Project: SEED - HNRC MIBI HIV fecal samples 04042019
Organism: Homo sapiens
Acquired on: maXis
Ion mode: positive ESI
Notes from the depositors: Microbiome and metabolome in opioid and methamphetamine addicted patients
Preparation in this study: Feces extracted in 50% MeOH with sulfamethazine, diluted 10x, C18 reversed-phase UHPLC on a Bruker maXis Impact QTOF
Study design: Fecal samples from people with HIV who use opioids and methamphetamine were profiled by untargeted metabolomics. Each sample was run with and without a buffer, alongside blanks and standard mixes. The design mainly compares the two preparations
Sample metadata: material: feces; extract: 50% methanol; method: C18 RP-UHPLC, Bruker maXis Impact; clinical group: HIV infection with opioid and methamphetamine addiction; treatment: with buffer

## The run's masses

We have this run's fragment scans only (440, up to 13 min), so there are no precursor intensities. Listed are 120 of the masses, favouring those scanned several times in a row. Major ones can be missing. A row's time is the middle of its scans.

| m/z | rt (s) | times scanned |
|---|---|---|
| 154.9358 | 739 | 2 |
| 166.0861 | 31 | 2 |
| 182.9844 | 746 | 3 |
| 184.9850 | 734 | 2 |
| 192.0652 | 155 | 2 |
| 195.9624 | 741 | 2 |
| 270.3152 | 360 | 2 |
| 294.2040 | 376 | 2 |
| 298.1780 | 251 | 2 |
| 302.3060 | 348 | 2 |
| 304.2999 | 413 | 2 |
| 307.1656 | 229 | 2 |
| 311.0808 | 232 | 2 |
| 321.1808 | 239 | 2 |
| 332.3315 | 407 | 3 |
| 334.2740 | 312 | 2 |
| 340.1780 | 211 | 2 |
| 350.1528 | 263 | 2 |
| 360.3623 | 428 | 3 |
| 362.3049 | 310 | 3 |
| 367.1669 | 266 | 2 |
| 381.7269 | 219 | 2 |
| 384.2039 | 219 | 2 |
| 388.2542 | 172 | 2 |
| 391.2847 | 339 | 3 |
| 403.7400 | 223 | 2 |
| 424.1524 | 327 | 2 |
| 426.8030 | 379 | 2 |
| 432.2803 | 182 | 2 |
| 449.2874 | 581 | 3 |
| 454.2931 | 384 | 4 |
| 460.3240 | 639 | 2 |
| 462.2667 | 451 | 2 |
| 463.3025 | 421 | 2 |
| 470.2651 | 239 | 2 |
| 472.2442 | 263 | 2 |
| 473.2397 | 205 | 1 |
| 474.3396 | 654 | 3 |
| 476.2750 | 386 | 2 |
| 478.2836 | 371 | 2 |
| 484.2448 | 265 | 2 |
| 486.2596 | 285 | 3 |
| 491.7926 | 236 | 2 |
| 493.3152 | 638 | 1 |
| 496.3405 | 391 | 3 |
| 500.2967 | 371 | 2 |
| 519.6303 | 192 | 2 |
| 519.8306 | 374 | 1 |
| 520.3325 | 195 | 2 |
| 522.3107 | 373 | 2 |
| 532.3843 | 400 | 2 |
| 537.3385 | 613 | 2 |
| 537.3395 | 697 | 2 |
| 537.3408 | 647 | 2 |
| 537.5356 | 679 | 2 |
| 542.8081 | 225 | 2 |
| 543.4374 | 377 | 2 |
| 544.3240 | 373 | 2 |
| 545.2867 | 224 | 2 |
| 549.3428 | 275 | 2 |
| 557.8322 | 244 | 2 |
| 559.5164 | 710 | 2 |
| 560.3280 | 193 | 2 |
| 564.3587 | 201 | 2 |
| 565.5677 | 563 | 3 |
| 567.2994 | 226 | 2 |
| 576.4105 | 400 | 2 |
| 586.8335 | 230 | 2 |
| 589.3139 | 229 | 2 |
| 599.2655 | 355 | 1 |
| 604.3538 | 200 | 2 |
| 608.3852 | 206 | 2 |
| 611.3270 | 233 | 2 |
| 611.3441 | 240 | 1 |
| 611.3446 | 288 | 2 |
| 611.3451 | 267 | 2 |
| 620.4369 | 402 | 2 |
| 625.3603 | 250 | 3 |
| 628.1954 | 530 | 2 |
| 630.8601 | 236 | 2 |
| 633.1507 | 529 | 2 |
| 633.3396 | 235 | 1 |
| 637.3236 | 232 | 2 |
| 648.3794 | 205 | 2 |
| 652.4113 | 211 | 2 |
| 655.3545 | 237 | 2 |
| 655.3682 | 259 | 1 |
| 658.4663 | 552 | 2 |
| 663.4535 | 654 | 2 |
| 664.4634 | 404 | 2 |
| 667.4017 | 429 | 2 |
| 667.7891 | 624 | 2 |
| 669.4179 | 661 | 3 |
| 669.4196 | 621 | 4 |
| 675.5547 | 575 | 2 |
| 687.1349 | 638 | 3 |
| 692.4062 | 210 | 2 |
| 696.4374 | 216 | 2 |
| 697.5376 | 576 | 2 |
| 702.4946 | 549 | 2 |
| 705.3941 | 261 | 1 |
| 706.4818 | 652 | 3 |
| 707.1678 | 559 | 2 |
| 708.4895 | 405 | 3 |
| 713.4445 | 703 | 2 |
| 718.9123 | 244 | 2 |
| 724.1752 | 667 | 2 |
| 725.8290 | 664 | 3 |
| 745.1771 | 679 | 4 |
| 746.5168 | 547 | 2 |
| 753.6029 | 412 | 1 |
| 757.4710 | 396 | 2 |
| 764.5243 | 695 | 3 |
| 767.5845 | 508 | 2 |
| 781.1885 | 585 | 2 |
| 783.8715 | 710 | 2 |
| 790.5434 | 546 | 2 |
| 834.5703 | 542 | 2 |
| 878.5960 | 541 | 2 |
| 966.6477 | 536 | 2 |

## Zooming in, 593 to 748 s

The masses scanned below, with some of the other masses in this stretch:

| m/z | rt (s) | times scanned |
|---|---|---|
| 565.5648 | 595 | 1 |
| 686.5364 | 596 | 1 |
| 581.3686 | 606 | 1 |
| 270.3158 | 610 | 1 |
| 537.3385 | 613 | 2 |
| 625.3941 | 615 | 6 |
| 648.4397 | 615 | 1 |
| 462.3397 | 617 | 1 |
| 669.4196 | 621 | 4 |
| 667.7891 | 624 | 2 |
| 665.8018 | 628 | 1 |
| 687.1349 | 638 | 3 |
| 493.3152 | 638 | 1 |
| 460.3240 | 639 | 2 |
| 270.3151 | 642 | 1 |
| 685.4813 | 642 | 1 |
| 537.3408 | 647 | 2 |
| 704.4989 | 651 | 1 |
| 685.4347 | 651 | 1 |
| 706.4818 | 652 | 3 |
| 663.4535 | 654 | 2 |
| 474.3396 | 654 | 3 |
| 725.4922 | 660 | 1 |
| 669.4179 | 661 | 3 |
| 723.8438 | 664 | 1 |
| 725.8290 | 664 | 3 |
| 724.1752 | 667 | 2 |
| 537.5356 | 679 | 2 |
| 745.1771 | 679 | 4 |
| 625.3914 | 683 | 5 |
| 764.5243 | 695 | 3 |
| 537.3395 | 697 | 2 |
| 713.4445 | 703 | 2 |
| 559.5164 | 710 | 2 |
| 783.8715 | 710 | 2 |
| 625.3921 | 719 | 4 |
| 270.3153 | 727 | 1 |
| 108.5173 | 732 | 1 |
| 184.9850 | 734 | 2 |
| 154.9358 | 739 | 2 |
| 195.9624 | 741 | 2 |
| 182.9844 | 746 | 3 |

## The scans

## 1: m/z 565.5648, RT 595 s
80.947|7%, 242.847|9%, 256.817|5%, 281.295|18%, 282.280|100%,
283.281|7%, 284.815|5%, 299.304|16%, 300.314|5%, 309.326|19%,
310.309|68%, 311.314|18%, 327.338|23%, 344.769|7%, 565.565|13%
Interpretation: Likely N-[2-(hexadecanoylamino)ethyl]octadecanamide, CCCCCCCCCCCCCCCCCC(=O)NCCNC(=O)CCCCCCCCCCCCCCC or a close isomer (C36H72N2O2, [M+H]+). Estimated probability 0.73.
Peak formulas, by exact mass: 565.565 = precursor; 327.338 = C20H43N2O+; 310.309 = C20H40NO+; 309.326 = C20H41N2+; 299.304 = C18H39N2O+; 282.280 = C18H36NO+; 281.295 = C18H37N2+

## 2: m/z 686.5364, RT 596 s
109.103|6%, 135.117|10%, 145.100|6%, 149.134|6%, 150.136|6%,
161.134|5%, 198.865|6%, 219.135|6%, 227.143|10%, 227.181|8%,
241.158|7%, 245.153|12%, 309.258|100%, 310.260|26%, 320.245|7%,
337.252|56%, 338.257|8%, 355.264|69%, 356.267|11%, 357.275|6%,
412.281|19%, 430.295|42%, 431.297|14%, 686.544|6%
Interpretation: C42H72NO6+; most likely C42H71NO6 as [M+H]+. No structure assigned. Estimated probability 0.95.
Peak formulas, by exact mass: 430.295 = C26H40NO4+; 412.281 = C23H40O6+•; 355.264 = C24H35O2+; 337.252 = C24H33O+; 309.258 = C23H33+; 245.153 = C16H21O2+; 241.158 = C17H21O+; 227.143 = C16H19O+; 135.117 = C10H15+
Chance of each structure for C42H71NO6 [M+H]+: 18% CCCCCCCCCCCCCCCC(=O)OC1CCC2(C)C(CCC3C2CC(=O)C2(C)C(C(C)CCC(=O)NCC(=O)O)CCC32)C1 (in silico); 82% something else

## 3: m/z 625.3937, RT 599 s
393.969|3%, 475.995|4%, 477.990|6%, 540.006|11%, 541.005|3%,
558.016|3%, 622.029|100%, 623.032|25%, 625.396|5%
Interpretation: Ion formula probably C32H58NaO10+. Another ion of the same compound would help confirm this. Some main peaks are unassigned, so the spectrum may be mixed.

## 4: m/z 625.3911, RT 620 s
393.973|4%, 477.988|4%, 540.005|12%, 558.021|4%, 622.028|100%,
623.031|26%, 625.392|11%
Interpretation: Ion formula probably C32H58NaO10+. Another ion of the same compound would help confirm this. Some main peaks are unassigned, so the spectrum may be mixed.

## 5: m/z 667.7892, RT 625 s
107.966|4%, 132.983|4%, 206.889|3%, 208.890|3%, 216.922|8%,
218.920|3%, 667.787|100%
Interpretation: Likely inorganic or metal-containing ion. Estimated probability 0.65.

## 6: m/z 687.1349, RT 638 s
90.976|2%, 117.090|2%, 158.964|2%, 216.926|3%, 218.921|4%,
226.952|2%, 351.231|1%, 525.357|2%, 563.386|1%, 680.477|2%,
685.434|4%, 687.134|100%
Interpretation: Likely inorganic or metal-containing ion. Estimated probability 0.80.

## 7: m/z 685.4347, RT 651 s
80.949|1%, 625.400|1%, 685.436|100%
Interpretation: Ion formula C42H63NaO4P+; adduct and structure open. Another ion of the same compound would help confirm this.

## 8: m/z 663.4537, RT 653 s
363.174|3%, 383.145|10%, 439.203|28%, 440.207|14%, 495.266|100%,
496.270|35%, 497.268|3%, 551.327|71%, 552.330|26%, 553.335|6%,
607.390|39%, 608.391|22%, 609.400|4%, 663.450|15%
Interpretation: [M+H]+ of Tris(2,4-di-tert-butylphenyl)phosphate (C42H63O4P); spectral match. CC(C)(C)c1ccc(OP(=O)(Oc2ccc(C(C)(C)C)cc2C(C)(C)C)Oc2ccc(C(C)(C)C)cc2C(C)(C)C)c(C(C)(C)C)c1.
Peak formulas, by exact mass: 663.450 = precursor; 607.390 = C38H56O4P+ loss of C4H8; 551.327 = C34H48O4P+; 495.266 = C30H40O4P+; 439.203 = C26H32O4P+

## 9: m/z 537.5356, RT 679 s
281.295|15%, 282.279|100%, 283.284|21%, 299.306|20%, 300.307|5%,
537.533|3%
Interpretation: Tentatively N-[2-(hexadecanoylamino)ethyl]hexadecanamide, CCCCCCCCCCCCCCCC(=O)NCCNC(=O)CCCCCCCCCCCCCCC or a related isomer (C34H68N2O2, [M+H]+). Estimated probability 0.68. Class: Fatty Acyls.
Peak formulas, by exact mass: 537.533 = precursor; 299.306 = C18H39N2O+; 282.279 = C18H36NO+; 281.295 = C18H37N2+

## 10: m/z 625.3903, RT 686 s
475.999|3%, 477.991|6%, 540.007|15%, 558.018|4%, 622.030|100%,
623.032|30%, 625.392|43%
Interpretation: Ion formula C32H58NaO10+; adduct and structure open. Another ion of the same compound would help confirm this. Some main peaks are unassigned, so the spectrum may be mixed.

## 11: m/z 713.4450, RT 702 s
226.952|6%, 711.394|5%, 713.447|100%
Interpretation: Ion formula probably C36H66NaO12+. Another ion of the same compound would help confirm this.

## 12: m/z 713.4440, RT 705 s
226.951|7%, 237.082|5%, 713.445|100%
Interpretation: Ion formula probably C36H66NaO12+. Another ion of the same compound would help confirm this.

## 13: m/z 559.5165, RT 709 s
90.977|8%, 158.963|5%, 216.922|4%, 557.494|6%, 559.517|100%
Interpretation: Likely inorganic or metal-containing ion. Estimated probability 0.65.

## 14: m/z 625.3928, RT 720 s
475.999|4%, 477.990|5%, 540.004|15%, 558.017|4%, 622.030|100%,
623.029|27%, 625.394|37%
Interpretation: Ion formula C32H58NaO10+; adduct and structure open. Another ion of the same compound would help confirm this. Some main peaks are unassigned, so the spectrum may be mixed.

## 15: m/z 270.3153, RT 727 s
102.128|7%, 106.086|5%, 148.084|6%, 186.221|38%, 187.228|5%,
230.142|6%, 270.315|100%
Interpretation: Ion formula C18H40N+; adduct and structure open. Estimated probability 0.98. Class: Organonitrogen compounds. A better scan would help confirm this.
Peak formulas, by exact mass: 270.315 = precursor; 186.221 = C12H28N+ loss of C6H12; 102.128 = C6H16N+

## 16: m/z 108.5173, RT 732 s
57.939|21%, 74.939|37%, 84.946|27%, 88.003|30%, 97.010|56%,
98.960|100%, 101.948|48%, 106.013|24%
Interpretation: Likely inorganic or metal-containing ion. Estimated probability 0.80.

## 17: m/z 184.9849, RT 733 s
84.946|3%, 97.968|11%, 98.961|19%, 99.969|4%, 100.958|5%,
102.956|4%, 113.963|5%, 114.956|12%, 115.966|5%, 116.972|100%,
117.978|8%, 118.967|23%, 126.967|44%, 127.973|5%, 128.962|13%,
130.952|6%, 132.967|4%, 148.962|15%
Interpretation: Likely inorganic or metal-containing ion. Estimated probability 0.80.

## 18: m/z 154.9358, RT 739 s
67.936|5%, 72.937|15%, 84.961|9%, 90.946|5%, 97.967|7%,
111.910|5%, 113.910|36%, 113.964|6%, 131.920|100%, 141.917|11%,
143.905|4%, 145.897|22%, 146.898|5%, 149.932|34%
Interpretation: Likely inorganic or metal-containing ion. Estimated probability 0.80.

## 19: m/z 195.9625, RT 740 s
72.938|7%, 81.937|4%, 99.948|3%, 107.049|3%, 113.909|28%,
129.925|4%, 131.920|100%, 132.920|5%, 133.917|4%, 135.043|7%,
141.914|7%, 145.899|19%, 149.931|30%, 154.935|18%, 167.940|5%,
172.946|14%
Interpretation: Likely inorganic or metal-containing ion. Estimated probability 0.80.

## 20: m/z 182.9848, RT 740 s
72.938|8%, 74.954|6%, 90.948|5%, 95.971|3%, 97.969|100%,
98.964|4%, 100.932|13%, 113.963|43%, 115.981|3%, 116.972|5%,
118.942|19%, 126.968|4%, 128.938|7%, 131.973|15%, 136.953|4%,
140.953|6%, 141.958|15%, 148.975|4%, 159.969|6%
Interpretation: Likely inorganic or metal-containing ion. Estimated probability 0.80.

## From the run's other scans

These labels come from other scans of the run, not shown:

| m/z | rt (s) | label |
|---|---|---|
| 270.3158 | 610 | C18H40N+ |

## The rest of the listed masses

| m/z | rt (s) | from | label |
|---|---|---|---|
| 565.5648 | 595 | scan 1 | likely N-[2-(hexadecanoylamino)ethyl]octadecanamide or an isomer, C36H72N2O2 [M+H]+, usually a lab contaminant |
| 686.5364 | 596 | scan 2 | probably C42H71NO6 [M+H]+ |
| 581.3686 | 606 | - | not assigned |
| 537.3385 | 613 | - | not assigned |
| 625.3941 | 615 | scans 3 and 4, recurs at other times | tentatively C32H58NaO10+ (the spectrum may be mixed) (perhaps background, or a peak's tail) |
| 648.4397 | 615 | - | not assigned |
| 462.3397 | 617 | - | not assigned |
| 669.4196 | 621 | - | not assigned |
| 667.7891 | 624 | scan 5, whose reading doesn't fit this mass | not assigned |
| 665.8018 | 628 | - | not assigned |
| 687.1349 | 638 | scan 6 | probably an inorganic or metal-containing ion |
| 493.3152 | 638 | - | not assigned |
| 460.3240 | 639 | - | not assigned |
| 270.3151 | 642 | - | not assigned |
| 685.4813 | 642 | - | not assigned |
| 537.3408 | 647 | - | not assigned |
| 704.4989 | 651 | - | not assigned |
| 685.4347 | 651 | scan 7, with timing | probably [M+Na]+ of the molecule that gives 663.4535 (putatively Tris(2,4-di-tert-butylphenyl)phosphate), usually a lab contaminant |
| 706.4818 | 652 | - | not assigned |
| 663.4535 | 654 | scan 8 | putatively Tris(2,4-di-tert-butylphenyl)phosphate, C42H63O4P [M+H]+, usually a lab contaminant |
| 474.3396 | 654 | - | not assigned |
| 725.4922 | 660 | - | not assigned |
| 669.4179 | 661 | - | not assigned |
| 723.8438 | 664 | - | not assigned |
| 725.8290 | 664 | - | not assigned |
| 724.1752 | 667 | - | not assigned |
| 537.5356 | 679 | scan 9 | tentatively N-[2-(hexadecanoylamino)ethyl]hexadecanamide or an isomer, C34H68N2O2 [M+H]+, usually a lab contaminant |
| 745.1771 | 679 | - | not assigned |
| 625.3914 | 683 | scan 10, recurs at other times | probably C32H58NaO10+ (the spectrum may be mixed) (perhaps background, or a peak's tail) |
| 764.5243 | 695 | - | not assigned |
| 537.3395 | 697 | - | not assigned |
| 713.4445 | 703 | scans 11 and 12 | tentatively C36H66NaO12+ |
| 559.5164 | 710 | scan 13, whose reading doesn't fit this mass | not assigned |
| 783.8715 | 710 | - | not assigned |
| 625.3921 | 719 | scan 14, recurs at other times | probably C32H58NaO10+ (the spectrum may be mixed) (perhaps background, or a peak's tail) |
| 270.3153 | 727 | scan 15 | probably C18H40N+ |
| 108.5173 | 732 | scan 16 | probably an inorganic or metal-containing ion |
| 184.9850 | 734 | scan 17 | probably an inorganic or metal-containing ion |
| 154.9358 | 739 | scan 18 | probably an inorganic or metal-containing ion |
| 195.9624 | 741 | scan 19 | probably an inorganic or metal-containing ion |
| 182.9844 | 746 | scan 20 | probably an inorganic or metal-containing ion |

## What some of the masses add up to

- At 654 s, 2 masses probably come from one molecule, putatively Tris(2,4-di-tert-butylphenyl)phosphate (C42H63O4P), usually a lab contaminant: 663.4535 [M+H]+ and 685.4347 [M+Na]+.